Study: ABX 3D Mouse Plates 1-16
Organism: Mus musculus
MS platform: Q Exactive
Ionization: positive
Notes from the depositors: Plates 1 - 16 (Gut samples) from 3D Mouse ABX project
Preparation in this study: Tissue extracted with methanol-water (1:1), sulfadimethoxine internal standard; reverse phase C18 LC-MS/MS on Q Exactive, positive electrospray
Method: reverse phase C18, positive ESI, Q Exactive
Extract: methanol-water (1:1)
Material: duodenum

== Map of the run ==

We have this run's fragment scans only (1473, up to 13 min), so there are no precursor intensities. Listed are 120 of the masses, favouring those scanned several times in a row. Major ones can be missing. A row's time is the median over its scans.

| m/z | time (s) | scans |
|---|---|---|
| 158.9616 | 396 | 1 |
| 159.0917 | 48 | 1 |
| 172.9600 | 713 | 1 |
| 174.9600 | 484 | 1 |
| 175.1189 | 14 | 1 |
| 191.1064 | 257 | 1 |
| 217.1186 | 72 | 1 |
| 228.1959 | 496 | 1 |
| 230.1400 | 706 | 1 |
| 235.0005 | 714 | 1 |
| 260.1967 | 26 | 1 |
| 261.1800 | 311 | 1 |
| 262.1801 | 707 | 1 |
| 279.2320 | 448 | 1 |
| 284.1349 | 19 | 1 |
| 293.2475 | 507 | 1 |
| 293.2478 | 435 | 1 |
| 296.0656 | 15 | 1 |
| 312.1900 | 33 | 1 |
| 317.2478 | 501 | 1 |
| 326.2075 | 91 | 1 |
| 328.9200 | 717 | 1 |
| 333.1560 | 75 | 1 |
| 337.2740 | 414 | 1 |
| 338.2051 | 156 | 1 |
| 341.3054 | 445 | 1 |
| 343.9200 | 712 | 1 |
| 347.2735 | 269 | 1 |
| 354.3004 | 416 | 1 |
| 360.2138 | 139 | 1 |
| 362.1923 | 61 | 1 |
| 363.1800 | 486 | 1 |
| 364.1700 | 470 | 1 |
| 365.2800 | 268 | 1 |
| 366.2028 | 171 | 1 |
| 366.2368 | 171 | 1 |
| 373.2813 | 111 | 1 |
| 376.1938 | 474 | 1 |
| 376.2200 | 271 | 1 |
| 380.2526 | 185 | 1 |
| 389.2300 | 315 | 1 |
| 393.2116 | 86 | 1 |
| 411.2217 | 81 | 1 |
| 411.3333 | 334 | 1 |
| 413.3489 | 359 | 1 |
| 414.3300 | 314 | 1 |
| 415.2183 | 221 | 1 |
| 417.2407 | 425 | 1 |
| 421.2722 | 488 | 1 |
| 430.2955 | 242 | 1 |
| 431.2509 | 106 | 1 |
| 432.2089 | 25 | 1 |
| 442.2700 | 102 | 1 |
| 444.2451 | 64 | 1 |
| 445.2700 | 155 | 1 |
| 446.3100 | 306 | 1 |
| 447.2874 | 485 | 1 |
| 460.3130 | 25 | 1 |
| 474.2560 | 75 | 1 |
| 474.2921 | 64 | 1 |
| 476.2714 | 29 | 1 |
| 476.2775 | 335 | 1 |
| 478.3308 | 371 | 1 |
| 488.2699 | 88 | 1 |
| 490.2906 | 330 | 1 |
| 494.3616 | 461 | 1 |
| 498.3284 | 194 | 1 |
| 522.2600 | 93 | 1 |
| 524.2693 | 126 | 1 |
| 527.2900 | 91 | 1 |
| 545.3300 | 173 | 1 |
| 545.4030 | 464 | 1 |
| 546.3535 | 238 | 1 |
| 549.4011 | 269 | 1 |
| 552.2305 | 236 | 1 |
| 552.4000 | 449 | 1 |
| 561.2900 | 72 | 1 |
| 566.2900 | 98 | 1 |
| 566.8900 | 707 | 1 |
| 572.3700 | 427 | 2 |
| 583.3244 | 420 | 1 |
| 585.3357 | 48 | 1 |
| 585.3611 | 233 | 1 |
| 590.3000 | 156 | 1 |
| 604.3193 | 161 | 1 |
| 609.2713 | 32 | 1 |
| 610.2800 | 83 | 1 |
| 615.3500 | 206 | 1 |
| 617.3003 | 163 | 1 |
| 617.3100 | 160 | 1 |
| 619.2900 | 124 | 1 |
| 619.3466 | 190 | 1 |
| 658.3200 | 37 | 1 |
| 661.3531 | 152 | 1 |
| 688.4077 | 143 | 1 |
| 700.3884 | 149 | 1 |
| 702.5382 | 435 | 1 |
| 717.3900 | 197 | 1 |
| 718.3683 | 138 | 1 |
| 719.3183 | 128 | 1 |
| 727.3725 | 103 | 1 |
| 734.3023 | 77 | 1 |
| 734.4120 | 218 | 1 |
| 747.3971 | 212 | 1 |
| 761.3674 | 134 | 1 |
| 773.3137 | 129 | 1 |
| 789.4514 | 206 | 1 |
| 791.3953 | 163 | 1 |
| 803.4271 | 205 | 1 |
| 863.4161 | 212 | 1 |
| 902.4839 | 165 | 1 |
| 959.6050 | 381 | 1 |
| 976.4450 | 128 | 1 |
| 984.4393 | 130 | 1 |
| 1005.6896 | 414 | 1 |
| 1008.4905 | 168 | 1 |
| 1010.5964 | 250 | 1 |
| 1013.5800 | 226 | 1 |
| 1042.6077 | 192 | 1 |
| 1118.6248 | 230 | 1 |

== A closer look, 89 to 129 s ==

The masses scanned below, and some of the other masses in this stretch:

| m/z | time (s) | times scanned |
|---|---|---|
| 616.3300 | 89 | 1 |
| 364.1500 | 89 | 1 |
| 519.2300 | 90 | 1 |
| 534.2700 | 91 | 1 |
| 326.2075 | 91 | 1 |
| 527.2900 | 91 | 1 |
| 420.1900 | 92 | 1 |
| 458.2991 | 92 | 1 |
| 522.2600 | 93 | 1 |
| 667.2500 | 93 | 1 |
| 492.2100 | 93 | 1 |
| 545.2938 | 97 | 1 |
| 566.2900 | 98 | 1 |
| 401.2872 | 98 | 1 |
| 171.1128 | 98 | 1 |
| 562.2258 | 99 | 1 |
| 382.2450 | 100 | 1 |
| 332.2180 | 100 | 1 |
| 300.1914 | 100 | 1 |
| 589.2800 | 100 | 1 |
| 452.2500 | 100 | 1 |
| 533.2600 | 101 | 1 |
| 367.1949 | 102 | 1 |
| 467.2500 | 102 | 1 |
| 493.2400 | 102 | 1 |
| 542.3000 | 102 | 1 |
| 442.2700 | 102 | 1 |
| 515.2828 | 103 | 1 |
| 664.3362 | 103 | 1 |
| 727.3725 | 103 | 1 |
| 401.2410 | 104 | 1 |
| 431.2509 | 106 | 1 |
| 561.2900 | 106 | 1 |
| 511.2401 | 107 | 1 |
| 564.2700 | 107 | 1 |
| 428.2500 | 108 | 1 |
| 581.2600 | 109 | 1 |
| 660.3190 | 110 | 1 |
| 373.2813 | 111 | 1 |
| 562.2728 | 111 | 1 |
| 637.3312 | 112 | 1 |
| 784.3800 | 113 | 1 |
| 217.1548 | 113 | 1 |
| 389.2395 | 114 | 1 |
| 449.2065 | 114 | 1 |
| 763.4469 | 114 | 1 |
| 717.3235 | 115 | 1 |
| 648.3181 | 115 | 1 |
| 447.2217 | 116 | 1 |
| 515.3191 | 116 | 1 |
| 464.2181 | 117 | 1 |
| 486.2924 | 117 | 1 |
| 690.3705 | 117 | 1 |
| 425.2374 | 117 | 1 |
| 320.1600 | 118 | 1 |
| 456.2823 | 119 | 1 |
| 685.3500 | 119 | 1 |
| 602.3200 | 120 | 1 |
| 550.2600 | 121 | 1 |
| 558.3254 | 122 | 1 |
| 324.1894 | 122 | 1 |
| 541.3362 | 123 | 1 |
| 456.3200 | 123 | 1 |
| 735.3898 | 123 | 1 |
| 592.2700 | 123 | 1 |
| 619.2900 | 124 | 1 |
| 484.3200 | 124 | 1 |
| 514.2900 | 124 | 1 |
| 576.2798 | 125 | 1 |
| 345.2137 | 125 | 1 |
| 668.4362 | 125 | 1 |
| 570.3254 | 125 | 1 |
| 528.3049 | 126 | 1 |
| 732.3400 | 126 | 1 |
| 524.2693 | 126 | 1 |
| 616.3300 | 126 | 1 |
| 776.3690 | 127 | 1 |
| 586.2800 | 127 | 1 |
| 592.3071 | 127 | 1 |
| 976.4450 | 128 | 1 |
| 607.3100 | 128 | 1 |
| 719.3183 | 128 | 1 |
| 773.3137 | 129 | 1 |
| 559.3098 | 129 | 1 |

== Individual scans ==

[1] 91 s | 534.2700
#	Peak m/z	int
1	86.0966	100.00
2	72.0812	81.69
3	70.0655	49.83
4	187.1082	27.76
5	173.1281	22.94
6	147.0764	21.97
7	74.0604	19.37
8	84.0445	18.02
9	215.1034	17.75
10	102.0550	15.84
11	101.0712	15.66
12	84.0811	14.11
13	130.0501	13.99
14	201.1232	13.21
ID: Fragments with one fitting formula: 147.0764 C5H11N2O3+, 130.0501 C5H8NO3+, 102.0550 C4H8NO2+, 101.0712 C4H9N2O+, 86.0966 C5H12N+, 84.0811 C5H10N+, 84.0445 C4H6NO+, 74.0604 C3H8NO+, 72.0812 C4H10N+, 70.0655 C4H8N+.

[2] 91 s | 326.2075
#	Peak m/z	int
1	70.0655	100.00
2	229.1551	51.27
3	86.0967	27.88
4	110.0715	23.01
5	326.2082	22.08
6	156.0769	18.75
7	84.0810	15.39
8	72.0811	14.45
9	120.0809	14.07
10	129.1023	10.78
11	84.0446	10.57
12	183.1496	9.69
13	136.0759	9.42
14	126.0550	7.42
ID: C16H28N3O4+; most likely C16H27N3O4 as [M+H]+. No structure assigned. Estimated probability 0.91.
Peak assignments:
m/z 70.0655 C4H8N+
m/z 72.0811 C4H10N+
m/z 84.0446 C4H6NO+
m/z 84.0810 C5H10N+
m/z 86.0967 C5H12N+
m/z 110.0715 C5H8N3+
m/z 120.0809 C8H10N+
m/z 126.0550 C6H8NO2+
m/z 136.0759 C8H10NO+
m/z 156.0769 C6H10N3O2+
m/z 183.1496 C10H19N2O+
m/z 229.1551 C11H21N2O3+
m/z 326.2082 C16H28N3O4+ precursor
Structure candidates for C16H27N3O4 [M+H]+, most likely first:
0.14 Pro-Ile-Pro, CCC(C)C(NC(=O)C1CCCN1)C(=O)N1CCCC1C(=O)O
0.08 Ile-Pro-Pro, CCC(C)C(N)C(=O)N1CCCC1C(=O)N1CCCC1C(=O)O
0.07 Pro-Leu-Pro, CC(C)CC(NC(=O)C1CCCN1)C(=O)N1CCCC1C(=O)O
0.71 not listed

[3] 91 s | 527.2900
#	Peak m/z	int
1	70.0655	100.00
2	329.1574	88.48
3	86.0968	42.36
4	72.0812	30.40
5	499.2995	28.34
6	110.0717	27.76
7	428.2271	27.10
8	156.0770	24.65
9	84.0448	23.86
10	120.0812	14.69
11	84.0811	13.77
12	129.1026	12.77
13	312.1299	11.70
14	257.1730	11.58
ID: Fragments with one fitting formula: 156.0770 C6H10N3O2+, 120.0812 C8H10N+, 86.0968 C5H12N+, 84.0811 C5H10N+, 84.0448 C4H6NO+, 72.0812 C4H10N+, 70.0655 C4H8N+.

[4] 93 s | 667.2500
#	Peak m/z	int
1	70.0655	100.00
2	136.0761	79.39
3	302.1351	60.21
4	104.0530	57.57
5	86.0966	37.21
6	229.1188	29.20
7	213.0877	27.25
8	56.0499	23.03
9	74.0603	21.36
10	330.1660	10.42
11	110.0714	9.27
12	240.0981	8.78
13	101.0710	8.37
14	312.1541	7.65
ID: Fragments with one fitting formula: 136.0761 C8H10NO+, 110.0714 C5H8N3+, 101.0710 C4H9N2O+, 86.0966 C5H12N+, 74.0603 C3H8NO+, 70.0655 C4H8N+, 56.0499 C3H6N+.

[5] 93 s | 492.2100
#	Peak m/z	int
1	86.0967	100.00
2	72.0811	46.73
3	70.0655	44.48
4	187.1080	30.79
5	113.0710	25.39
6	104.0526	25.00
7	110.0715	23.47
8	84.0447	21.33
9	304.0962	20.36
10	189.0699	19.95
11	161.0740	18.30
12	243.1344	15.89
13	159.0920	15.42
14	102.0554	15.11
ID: Fragments with one fitting formula: 159.0920 C10H11N2+, 113.0710 C5H9N2O+, 110.0715 C5H8N3+, 102.0554 C4H8NO2+, 86.0967 C5H12N+, 84.0447 C4H6NO+, 72.0811 C4H10N+, 70.0655 C4H8N+.

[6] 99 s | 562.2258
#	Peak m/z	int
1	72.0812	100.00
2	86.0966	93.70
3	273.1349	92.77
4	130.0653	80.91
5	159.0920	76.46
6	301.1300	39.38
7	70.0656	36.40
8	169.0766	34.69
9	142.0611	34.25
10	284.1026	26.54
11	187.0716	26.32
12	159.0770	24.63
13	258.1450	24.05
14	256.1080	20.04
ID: Fragments with one fitting formula: 159.0920 C10H11N2+, 159.0770 C6H11N2O3+, 142.0611 C5H8N3O2+, 130.0653 C9H8N+, 86.0966 C5H12N+, 72.0812 C4H10N+, 70.0656 C4H8N+.

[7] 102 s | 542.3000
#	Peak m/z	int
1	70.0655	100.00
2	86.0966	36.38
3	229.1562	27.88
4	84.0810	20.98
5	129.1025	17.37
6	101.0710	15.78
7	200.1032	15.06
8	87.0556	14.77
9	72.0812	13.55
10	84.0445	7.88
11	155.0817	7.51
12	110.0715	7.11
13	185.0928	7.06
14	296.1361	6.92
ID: Fragments with one fitting formula: 155.0817 C7H11N2O2+, 110.0715 C5H8N3+, 101.0710 C4H9N2O+, 87.0556 C3H7N2O+, 86.0966 C5H12N+, 84.0810 C5H10N+, 84.0445 C4H6NO+, 72.0812 C4H10N+, 70.0655 C4H8N+.

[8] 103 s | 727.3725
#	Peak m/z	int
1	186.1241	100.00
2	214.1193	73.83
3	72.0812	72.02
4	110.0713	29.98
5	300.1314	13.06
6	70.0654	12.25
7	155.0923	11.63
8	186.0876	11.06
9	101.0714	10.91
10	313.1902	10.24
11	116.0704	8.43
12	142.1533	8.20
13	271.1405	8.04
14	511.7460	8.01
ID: Ion formula probably C30H51N10O11+. Estimated probability 0.74.
Peak assignments:
m/z 70.0654 C4H8N+
m/z 72.0812 C4H10N+
m/z 101.0714 C4H9N2O+
m/z 110.0713 C5H8N3+
m/z 116.0704 C5H10NO2+
m/z 155.0923 C6H11N4O+
m/z 186.0876 C7H12N3O3+
m/z 186.1241 C8H16N3O2+
m/z 214.1193 C9H16N3O3+
m/z 271.1405 C11H19N4O4+

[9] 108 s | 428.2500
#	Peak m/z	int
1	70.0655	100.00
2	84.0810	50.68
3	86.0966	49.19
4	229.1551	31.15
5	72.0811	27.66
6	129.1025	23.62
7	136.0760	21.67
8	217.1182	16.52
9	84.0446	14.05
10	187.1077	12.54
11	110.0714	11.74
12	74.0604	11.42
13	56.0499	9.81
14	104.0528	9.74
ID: Ion formula probably C19H34N5O6+. Another ion of the same compound would help confirm this. Estimated probability 0.77.
Peak assignments:
m/z 56.0499 C3H6N+
m/z 70.0655 C4H8N+
m/z 72.0811 C4H10N+
m/z 74.0604 C3H8NO+
m/z 84.0446 C4H6NO+
m/z 84.0810 C5H10N+
m/z 86.0966 C5H12N+
m/z 110.0714 C5H8N3+
m/z 136.0760 C8H10NO+
m/z 187.1077 C8H15N2O3+
m/z 217.1182 C9H17N2O4+
m/z 229.1551 C11H21N2O3+

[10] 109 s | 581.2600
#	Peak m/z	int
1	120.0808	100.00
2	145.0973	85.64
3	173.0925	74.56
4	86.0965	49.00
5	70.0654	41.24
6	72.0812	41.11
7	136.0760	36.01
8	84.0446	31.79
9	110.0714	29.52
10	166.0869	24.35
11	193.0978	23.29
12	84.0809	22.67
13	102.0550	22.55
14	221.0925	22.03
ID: Fragments with one fitting formula: 173.0925 C7H13N2O3+, 166.0869 C9H12NO2+, 145.0973 C6H13N2O2+, 136.0760 C8H10NO+, 120.0808 C8H10N+, 110.0714 C5H8N3+, 102.0550 C4H8NO2+, 86.0965 C5H12N+, 84.0809 C5H10N+, 84.0446 C4H6NO+, 72.0812 C4H10N+, 70.0654 C4H8N+.

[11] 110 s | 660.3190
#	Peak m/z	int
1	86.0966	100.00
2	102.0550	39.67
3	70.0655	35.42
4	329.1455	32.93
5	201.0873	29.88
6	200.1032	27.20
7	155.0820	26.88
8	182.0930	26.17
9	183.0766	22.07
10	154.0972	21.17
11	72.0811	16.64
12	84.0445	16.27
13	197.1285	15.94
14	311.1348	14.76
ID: The ion is C27H46N7O12+. Estimated probability 0.94.
Peak assignments:
m/z 70.0655 C4H8N+
m/z 72.0811 C4H10N+
m/z 84.0445 C4H6NO+
m/z 86.0966 C5H12N+
m/z 102.0550 C4H8NO2+
m/z 154.0972 C7H12N3O+
m/z 155.0820 C7H11N2O2+
m/z 182.0930 C8H12N3O2+
m/z 183.0766 C8H11N2O3+
m/z 197.1285 C10H17N2O2+
m/z 200.1032 C8H14N3O3+
m/z 201.0873 C8H13N2O4+

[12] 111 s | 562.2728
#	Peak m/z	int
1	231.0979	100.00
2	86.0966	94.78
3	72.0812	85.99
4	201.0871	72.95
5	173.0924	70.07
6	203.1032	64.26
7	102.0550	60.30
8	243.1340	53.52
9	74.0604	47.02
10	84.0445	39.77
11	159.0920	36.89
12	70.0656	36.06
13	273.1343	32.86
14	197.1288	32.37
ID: C23H40N5O11+; most likely C23H39N5O11 as [M+H]+. No structure assigned. Estimated probability 0.95.
Peak assignments:
m/z 70.0656 C4H8N+
m/z 72.0812 C4H10N+
m/z 74.0604 C3H8NO+
m/z 84.0445 C4H6NO+
m/z 86.0966 C5H12N+
m/z 102.0550 C4H8NO2+
m/z 159.0920 C10H11N2+
m/z 173.0924 C7H13N2O3+
m/z 197.1288 C10H17N2O2+
m/z 201.0871 C8H13N2O4+
m/z 203.1032 C8H15N2O4+
m/z 231.0979 C9H15N2O5+
m/z 243.1340 C11H19N2O4+

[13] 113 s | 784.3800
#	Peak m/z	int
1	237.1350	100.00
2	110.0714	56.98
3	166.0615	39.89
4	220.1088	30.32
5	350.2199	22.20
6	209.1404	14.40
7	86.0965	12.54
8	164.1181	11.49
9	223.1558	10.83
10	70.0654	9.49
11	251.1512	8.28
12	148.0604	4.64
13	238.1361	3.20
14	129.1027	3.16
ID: Ion formula probably C33H54N9O13+. Estimated probability 0.58.
Peak assignments:
m/z 70.0654 C4H8N+
m/z 86.0965 C5H12N+
m/z 110.0714 C5H8N3+
m/z 148.0604 C5H10NO4+
m/z 164.1181 C9H14N3+
m/z 166.0615 C7H8N3O2+
m/z 209.1404 C10H17N4O+
m/z 220.1088 C11H14N3O2+
m/z 223.1558 C11H19N4O+
m/z 237.1350 C11H17N4O2+
m/z 251.1512 C12H19N4O2+
m/z 350.2199 C17H28N5O3+

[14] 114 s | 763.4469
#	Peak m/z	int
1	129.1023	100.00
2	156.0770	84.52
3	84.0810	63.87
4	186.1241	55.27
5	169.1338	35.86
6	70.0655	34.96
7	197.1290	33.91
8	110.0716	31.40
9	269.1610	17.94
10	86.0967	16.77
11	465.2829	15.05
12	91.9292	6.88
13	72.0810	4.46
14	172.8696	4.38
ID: Fragments with one fitting formula: 169.1338 C9H17N2O+, 156.0770 C6H10N3O2+, 110.0716 C5H8N3+, 86.0967 C5H12N+, 84.0810 C5H10N+, 70.0655 C4H8N+.

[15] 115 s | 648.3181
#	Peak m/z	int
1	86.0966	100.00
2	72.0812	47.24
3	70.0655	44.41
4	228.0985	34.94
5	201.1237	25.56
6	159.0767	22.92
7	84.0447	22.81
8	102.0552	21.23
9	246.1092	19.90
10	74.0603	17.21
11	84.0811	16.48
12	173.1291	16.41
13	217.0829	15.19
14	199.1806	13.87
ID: Fragments with one fitting formula: 173.1291 C8H17N2O2+, 159.0767 C6H11N2O3+, 102.0552 C4H8NO2+, 86.0966 C5H12N+, 84.0811 C5H10N+, 84.0447 C4H6NO+, 74.0603 C3H8NO+, 72.0812 C4H10N+, 70.0655 C4H8N+.

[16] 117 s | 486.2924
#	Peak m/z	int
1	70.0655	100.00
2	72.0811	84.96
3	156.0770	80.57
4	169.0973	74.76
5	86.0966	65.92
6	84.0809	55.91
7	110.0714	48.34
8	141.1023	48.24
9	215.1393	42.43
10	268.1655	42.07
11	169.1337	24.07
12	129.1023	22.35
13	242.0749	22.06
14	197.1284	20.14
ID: Ion formula probably C22H40N5O7+. Estimated probability 0.69. Likely class: Polypeptides.
Peak assignments:
m/z 70.0655 C4H8N+
m/z 72.0811 C4H10N+
m/z 84.0809 C5H10N+
m/z 86.0966 C5H12N+
m/z 110.0714 C5H8N3+
m/z 141.1023 C7H13N2O+
m/z 156.0770 C6H10N3O2+
m/z 169.0973 C8H13N2O2+
m/z 169.1337 C9H17N2O+
m/z 197.1284 C10H17N2O2+
m/z 215.1393 C10H19N2O3+
m/z 268.1655 C13H22N3O3+

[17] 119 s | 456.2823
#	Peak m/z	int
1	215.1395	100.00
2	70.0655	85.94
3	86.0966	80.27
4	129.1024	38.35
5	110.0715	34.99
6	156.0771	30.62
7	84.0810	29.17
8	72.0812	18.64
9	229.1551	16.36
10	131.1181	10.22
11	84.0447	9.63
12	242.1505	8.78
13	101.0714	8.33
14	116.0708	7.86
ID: Ion formula probably C21H38N5O6+. Estimated probability 0.67.
Peak assignments:
m/z 70.0655 C4H8N+
m/z 72.0812 C4H10N+
m/z 84.0447 C4H6NO+
m/z 84.0810 C5H10N+
m/z 86.0966 C5H12N+
m/z 101.0714 C4H9N2O+
m/z 110.0715 C5H8N3+
m/z 116.0708 C5H10NO2+
m/z 131.1181 C6H15N2O+
m/z 156.0771 C6H10N3O2+
m/z 215.1395 C10H19N2O3+
m/z 229.1551 C11H21N2O3+
m/z 242.1505 C11H20N3O3+

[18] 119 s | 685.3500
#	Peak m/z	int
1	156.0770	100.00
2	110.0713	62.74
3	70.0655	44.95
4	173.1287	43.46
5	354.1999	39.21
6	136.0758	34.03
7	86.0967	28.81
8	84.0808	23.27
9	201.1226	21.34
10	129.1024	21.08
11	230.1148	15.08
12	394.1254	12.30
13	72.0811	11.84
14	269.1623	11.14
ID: C29H49N8O11+; most likely C29H48N8O11 as [M+H]+. No structure assigned. Estimated probability 0.74.
Peak assignments:
m/z 70.0655 C4H8N+
m/z 72.0811 C4H10N+
m/z 84.0808 C5H10N+
m/z 86.0967 C5H12N+
m/z 110.0713 C5H8N3+
m/z 136.0758 C8H10NO+
m/z 156.0770 C6H10N3O2+
m/z 173.1287 C8H17N2O2+
m/z 269.1623 C12H21N4O3+
m/z 354.1999 C12H28N5O7+
m/z 394.1254 C17H20N3O8+

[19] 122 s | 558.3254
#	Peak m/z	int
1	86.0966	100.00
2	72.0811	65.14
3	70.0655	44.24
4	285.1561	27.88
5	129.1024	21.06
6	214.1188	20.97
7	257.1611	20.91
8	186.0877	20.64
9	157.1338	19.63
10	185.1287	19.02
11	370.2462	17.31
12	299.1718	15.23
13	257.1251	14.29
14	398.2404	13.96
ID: Ion formula probably C24H44N7O8+. Another ion of the same compound would help confirm this. Estimated probability 0.66.
Peak assignments:
m/z 70.0655 C4H8N+
m/z 72.0811 C4H10N+
m/z 86.0966 C5H12N+
m/z 157.1338 C8H17N2O+
m/z 185.1287 C9H17N2O2+
m/z 186.0877 C7H12N3O3+
m/z 214.1188 C9H16N3O3+
m/z 257.1251 C10H17N4O4+
m/z 257.1611 C11H21N4O3+
m/z 370.2462 C17H32N5O4+
m/z 398.2404 C18H32N5O5+

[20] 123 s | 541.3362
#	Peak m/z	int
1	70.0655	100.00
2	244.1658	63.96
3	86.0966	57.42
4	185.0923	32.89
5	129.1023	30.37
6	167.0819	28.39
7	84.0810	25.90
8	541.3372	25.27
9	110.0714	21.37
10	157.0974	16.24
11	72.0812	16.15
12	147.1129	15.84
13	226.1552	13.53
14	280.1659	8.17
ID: C25H45N6O7+; most likely C25H44N6O7 as [M+H]+. No structure assigned. Estimated probability 0.82.
Peak assignments:
m/z 70.0655 C4H8N+
m/z 72.0812 C4H10N+
m/z 84.0810 C5H10N+
m/z 86.0966 C5H12N+
m/z 110.0714 C5H8N3+
m/z 147.1129 C6H15N2O2+
m/z 157.0974 C7H13N2O2+
m/z 167.0819 C8H11N2O2+
m/z 185.0923 C8H13N2O3+
m/z 226.1552 C11H20N3O2+
m/z 244.1658 C11H22N3O3+
m/z 280.1659 C14H22N3O3+
m/z 541.3372 C25H45N6O7+ precursor

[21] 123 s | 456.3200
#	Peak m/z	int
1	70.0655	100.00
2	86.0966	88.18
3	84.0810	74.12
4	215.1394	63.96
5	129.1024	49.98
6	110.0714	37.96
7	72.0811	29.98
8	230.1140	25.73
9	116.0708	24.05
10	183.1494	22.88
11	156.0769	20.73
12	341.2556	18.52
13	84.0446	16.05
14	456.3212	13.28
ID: C22H42N5O5+; most likely C22H41N5O5 as [M+H]+. No structure assigned. Estimated probability 0.90.
Peak assignments:
m/z 70.0655 C4H8N+
m/z 72.0811 C4H10N+
m/z 84.0446 C4H6NO+
m/z 84.0810 C5H10N+
m/z 86.0966 C5H12N+
m/z 110.0714 C5H8N3+
m/z 116.0708 C5H10NO2+
m/z 156.0769 C6H10N3O2+
m/z 183.1494 C10H19N2O+
m/z 215.1394 C10H19N2O3+
m/z 230.1140 C9H16N3O4+
m/z 341.2556 C17H33N4O3+
m/z 456.3212 C22H42N5O5+ precursor
Structure candidates for C22H41N5O5 [M+H]+, most likely first:
0.07 CC(C)CC(NC(=O)C(NC(=O)C(N)CCCCN)C(C)C)C(=O)N1CCCC1C(=O)O (in silico)
0.06 CCC(C)C(NC(=O)C(NC(=O)C(N)CCCCN)C(C)C)C(=O)N1CCCC1C(=O)O (in silico)
0.87 not listed

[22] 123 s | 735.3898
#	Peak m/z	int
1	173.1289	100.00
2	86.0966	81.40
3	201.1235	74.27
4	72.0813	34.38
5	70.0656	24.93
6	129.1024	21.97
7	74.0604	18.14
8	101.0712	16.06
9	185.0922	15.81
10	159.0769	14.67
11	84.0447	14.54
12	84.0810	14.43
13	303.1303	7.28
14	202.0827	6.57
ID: Fragments with one fitting formula: 173.1289 C8H17N2O2+, 159.0769 C6H11N2O3+, 101.0712 C4H9N2O+, 86.0966 C5H12N+, 84.0810 C5H10N+, 84.0447 C4H6NO+, 74.0604 C3H8NO+, 72.0813 C4H10N+, 70.0656 C4H8N+.

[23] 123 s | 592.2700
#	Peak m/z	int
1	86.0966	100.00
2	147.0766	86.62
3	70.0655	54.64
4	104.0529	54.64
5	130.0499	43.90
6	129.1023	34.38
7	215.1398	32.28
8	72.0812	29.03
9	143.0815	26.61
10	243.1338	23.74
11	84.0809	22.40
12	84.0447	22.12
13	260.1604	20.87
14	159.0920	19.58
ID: Ion formula probably C26H38N7O9+. Another ion of the same compound would help confirm this. Estimated probability 0.63.
Peak assignments:
m/z 70.0655 C4H8N+
m/z 72.0812 C4H10N+
m/z 84.0447 C4H6NO+
m/z 84.0809 C5H10N+
m/z 86.0966 C5H12N+
m/z 130.0499 C5H8NO3+
m/z 143.0815 C6H11N2O2+
m/z 147.0766 C5H11N2O3+
m/z 159.0920 C10H11N2+
m/z 215.1398 C10H19N2O3+
m/z 243.1338 C11H19N2O4+
m/z 260.1604 C11H22N3O4+

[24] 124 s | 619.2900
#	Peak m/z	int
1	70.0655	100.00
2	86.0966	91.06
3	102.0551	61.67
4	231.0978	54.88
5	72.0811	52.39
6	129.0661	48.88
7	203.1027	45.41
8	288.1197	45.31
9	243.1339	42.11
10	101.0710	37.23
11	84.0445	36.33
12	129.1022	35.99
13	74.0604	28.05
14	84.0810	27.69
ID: Fragments with one fitting formula: 129.0661 C5H9N2O2+, 102.0551 C4H8NO2+, 101.0710 C4H9N2O+, 86.0966 C5H12N+, 84.0810 C5H10N+, 84.0445 C4H6NO+, 74.0604 C3H8NO+, 72.0811 C4H10N+, 70.0655 C4H8N+.

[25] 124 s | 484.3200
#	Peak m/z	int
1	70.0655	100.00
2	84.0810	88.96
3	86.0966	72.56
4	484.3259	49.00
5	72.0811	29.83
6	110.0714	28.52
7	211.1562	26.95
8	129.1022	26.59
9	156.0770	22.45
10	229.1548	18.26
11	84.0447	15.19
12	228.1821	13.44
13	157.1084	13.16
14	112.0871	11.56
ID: Fragments with one fitting formula: 157.1084 C6H13N4O+, 156.0770 C6H10N3O2+, 112.0871 C5H10N3+, 110.0714 C5H8N3+, 86.0966 C5H12N+, 84.0810 C5H10N+, 84.0447 C4H6NO+, 72.0811 C4H10N+, 70.0655 C4H8N+.

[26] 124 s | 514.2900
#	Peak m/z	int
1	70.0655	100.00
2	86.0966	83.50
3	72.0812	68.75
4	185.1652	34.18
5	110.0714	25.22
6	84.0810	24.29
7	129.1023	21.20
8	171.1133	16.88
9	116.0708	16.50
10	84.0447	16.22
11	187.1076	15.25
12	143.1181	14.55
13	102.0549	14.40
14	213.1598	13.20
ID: Fragments with one fitting formula: 171.1133 C8H15N2O2+, 143.1181 C7H15N2O+, 116.0708 C5H10NO2+, 110.0714 C5H8N3+, 102.0549 C4H8NO2+, 86.0966 C5H12N+, 84.0810 C5H10N+, 84.0447 C4H6NO+, 72.0812 C4H10N+, 70.0655 C4H8N+.

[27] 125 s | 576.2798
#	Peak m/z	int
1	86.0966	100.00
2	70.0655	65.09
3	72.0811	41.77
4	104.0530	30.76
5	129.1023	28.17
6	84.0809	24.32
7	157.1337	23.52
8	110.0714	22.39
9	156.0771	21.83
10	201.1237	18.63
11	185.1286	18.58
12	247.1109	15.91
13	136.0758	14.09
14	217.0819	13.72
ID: Ion formula probably C23H42N7O8S+. Estimated probability 0.69.
Peak assignments:
m/z 70.0655 C4H8N+
m/z 72.0811 C4H10N+
m/z 84.0809 C5H10N+
m/z 86.0966 C5H12N+
m/z 104.0530 C4H10NS+
m/z 110.0714 C5H8N3+
m/z 136.0758 C8H10NO+
m/z 156.0771 C6H10N3O2+
m/z 157.1337 C8H17N2O+
m/z 185.1286 C9H17N2O2+
m/z 201.1237 C9H17N2O3+
m/z 217.0819 C8H13N2O5+

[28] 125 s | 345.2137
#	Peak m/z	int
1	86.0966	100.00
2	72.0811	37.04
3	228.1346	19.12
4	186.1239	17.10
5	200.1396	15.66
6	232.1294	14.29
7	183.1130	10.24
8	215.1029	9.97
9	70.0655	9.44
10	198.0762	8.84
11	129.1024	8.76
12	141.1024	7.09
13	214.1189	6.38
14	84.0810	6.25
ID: [M+H]+ of C15H28N4O5; a weak lead is Ile-Asn-Val, CCC(C)C(N)C(=O)NC(CC(N)=O)C(=O)NC(C(=O)O)C(C)C or something close to it. Estimated probability 0.52. Likely class: Polypeptides.
Peak assignments:
m/z 70.0655 C4H8N+
m/z 72.0811 C4H10N+
m/z 84.0810 C5H10N+
m/z 86.0966 C5H12N+
m/z 141.1024 C7H13N2O+
m/z 183.1130 C9H15N2O2+
m/z 186.1239 C8H16N3O2+
m/z 198.0762 C9H12NO4+
m/z 200.1396 C9H18N3O2+
m/z 214.1189 C9H16N3O3+
m/z 215.1029 C9H15N2O4+
m/z 228.1346 C10H18N3O3+
m/z 232.1294 C9H18N3O4+
Structure candidates for C15H28N4O5 [M+H]+, most likely first:
0.38 Ile-Asn-Val, CCC(C)C(N)C(=O)NC(CC(N)=O)C(=O)NC(C(=O)O)C(C)C
0.07 Leu-Asn-Val, CC(C)CC(N)C(=O)NC(CC(N)=O)C(=O)NC(C(=O)O)C(C)C
0.55 not listed

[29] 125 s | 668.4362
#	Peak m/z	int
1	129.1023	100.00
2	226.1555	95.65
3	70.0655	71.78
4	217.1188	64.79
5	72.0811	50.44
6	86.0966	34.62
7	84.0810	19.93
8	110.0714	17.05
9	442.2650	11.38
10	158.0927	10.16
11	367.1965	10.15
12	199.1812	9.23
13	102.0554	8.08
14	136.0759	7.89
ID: Fragments with one fitting formula: 158.0927 C6H12N3O2+, 136.0759 C8H10NO+, 110.0714 C5H8N3+, 102.0554 C4H8NO2+, 86.0966 C5H12N+, 84.0810 C5H10N+, 72.0811 C4H10N+, 70.0655 C4H8N+.

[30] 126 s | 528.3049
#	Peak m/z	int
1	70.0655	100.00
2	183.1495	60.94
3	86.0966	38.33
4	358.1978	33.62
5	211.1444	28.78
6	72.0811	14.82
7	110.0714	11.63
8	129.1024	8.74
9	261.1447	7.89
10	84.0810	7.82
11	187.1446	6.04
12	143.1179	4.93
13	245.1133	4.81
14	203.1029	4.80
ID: Ion formula probably C24H42N5O8+. Estimated probability 0.70.
Peak assignments:
m/z 70.0655 C4H8N+
m/z 72.0811 C4H10N+
m/z 84.0810 C5H10N+
m/z 86.0966 C5H12N+
m/z 110.0714 C5H8N3+
m/z 143.1179 C7H15N2O+
m/z 183.1495 C10H19N2O+
m/z 187.1446 C9H19N2O2+
m/z 203.1029 C8H15N2O4+
m/z 211.1444 C11H19N2O2+
m/z 245.1133 C10H17N2O5+
m/z 261.1447 C11H21N2O5+
m/z 358.1978 C16H28N3O6+

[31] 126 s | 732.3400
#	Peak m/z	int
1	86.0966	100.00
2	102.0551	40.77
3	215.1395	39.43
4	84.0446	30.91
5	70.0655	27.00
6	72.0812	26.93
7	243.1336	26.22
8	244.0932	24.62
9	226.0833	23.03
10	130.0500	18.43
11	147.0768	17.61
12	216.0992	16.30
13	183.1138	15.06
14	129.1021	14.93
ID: Ion formula probably C30H50N7O14+. Estimated probability 0.67.
Peak assignments:
m/z 70.0655 C4H8N+
m/z 72.0812 C4H10N+
m/z 84.0446 C4H6NO+
m/z 86.0966 C5H12N+
m/z 102.0551 C4H8NO2+
m/z 130.0500 C5H8NO3+
m/z 147.0768 C5H11N2O3+
m/z 183.1138 C9H15N2O2+
m/z 215.1395 C10H19N2O3+
m/z 243.1336 C11H19N2O4+
m/z 244.0932 C9H14N3O5+

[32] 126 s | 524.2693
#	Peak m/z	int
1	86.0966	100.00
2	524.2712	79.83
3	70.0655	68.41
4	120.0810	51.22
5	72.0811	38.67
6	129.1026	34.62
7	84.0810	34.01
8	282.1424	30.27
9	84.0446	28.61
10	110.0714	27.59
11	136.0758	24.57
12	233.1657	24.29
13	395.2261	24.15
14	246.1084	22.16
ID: C22H39N5NaO8+; most likely C22H39N5O8 as [M+Na]+. No structure assigned. A better scan would help confirm this. Estimated probability 0.82.
Peak assignments:
m/z 70.0655 C4H8N+
m/z 72.0811 C4H10N+
m/z 84.0446 C4H6NO+
m/z 84.0810 C5H10N+
m/z 86.0966 C5H12N+
m/z 110.0714 C5H8N3+
m/z 120.0810 C8H10N+
m/z 136.0758 C8H10NO+
m/z 233.1657 C14H21N2O+
m/z 246.1084 C9H16N3O5+
m/z 395.2261 C17H32N4NaO5+
m/z 524.2712 C22H39N5NaO8+ precursor

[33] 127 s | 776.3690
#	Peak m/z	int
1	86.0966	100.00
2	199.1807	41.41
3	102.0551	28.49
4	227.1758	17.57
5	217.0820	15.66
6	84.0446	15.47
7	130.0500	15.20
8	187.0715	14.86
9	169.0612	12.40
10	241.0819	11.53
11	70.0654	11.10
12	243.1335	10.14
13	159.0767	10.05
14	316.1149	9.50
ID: Fragments with one fitting formula: 169.0612 C7H9N2O3+, 159.0767 C6H11N2O3+, 130.0500 C5H8NO3+, 102.0551 C4H8NO2+, 86.0966 C5H12N+, 84.0446 C4H6NO+, 70.0654 C4H8N+.

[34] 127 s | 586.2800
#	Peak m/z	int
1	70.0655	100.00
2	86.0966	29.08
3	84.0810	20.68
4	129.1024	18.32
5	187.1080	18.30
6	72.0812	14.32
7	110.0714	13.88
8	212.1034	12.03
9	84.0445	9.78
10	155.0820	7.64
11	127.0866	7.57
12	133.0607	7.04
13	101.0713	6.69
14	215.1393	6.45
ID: Tentative formulas, best first: C27H44N3O9S+, score 0.27. Fragments with one fitting formula: 155.0820 C7H11N2O2+, 110.0714 C5H8N3+, 101.0713 C4H9N2O+, 86.0966 C5H12N+, 84.0810 C5H10N+, 84.0445 C4H6NO+, 72.0812 C4H10N+, 70.0655 C4H8N+.

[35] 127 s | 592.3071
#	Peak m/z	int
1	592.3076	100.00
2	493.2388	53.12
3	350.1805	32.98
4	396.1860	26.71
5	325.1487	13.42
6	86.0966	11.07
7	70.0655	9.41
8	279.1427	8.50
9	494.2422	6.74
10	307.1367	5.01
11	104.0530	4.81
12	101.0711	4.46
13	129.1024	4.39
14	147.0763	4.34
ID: Ion formula probably C25H43N7NaO8+. Estimated probability 0.59.
Peak assignments:
m/z 70.0655 C4H8N+
m/z 86.0966 C5H12N+
m/z 101.0711 C4H9N2O+
m/z 147.0763 C5H11N2O3+
m/z 325.1487 C12H22N4NaO5+
m/z 493.2388 C20H34N6NaO7+
m/z 592.3076 C25H43N7NaO8+ precursor

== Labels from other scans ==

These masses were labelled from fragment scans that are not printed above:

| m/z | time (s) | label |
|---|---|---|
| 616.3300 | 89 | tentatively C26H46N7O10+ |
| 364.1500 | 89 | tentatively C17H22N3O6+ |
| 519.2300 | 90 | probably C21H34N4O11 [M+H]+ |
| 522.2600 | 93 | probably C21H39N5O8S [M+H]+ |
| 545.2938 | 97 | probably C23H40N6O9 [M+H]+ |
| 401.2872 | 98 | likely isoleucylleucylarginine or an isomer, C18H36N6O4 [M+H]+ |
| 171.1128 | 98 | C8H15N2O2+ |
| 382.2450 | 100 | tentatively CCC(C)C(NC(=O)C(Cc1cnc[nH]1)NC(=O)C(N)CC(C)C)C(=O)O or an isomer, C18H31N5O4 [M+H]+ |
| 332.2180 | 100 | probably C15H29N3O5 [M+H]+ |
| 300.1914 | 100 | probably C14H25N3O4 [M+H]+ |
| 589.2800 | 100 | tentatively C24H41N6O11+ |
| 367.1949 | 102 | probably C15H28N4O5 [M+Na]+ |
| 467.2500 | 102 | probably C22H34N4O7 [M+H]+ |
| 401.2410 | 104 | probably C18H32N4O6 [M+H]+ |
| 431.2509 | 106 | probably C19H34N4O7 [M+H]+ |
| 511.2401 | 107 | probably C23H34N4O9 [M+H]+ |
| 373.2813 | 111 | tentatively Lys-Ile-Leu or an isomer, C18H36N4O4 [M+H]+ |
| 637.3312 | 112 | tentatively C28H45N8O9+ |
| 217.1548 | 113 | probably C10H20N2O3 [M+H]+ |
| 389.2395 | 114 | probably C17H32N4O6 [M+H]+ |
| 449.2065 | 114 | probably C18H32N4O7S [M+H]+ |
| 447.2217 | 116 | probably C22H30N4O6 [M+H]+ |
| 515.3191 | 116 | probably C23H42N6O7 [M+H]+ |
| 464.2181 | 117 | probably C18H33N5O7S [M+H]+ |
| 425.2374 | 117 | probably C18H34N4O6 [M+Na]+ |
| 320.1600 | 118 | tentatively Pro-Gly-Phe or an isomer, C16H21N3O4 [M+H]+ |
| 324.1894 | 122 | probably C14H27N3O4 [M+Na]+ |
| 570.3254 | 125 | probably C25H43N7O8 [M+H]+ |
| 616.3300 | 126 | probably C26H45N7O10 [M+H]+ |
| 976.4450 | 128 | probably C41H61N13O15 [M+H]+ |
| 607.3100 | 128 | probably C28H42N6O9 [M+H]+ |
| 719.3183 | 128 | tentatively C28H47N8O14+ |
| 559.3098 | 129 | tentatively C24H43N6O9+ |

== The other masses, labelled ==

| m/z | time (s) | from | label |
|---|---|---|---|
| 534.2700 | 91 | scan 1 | unassigned |
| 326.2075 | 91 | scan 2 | probably C16H27N3O4 [M+H]+ |
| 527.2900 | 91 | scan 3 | unassigned |
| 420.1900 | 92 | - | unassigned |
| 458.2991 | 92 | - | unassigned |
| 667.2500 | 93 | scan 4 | unassigned |
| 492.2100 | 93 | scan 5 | unassigned |
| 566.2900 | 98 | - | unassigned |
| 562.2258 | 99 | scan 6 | unassigned |
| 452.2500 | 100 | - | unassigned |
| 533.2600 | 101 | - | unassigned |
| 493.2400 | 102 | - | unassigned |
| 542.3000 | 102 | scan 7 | unassigned |
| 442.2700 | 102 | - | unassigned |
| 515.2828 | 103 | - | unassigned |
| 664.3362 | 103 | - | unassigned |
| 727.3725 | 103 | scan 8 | tentatively C30H51N10O11+ |
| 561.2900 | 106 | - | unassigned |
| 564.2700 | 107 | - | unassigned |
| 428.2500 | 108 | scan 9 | tentatively C19H34N5O6+ |
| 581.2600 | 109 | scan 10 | unassigned |
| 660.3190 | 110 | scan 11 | C27H46N7O12+ |
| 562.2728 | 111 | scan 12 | probably C23H39N5O11 [M+H]+ |
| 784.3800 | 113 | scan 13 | tentatively C33H54N9O13+ |
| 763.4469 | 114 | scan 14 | unassigned |
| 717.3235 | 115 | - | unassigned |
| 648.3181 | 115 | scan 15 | unassigned |
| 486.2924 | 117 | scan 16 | tentatively C22H40N5O7+ |
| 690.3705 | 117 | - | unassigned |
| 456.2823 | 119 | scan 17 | tentatively C21H38N5O6+ |
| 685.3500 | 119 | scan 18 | probably C29H48N8O11 [M+H]+ |
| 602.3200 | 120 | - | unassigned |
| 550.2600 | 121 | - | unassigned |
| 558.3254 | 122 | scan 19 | tentatively C24H44N7O8+ |
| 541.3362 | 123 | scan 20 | probably C25H44N6O7 [M+H]+ |
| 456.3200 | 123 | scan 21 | probably C22H41N5O5 [M+H]+ |
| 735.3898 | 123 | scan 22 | unassigned |
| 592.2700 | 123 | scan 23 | tentatively C26H38N7O9+ |
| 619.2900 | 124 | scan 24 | unassigned |
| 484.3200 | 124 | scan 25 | unassigned |
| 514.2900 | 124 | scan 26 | unassigned |
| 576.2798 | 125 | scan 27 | tentatively C23H42N7O8S+ |
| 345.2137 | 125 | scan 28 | tentatively Ile-Asn-Val or an isomer, C15H28N4O5 [M+H]+ |
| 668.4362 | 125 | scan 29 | unassigned |
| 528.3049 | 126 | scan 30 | tentatively C24H42N5O8+ |
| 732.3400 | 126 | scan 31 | tentatively C30H50N7O14+ |
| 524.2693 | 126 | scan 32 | probably C22H39N5O8 [M+Na]+ |
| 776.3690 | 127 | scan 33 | unassigned |
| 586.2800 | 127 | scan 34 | unassigned |
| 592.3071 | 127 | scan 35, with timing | probably [M+Na]+ of the molecule that gives 570.3254 (C25H43N7O8) |
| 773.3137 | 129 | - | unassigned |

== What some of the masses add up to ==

- At 125 s, 2 masses probably come from one molecule, C25H43N7O8: 570.3254 [M+H]+ and 592.3071 [M+Na]+.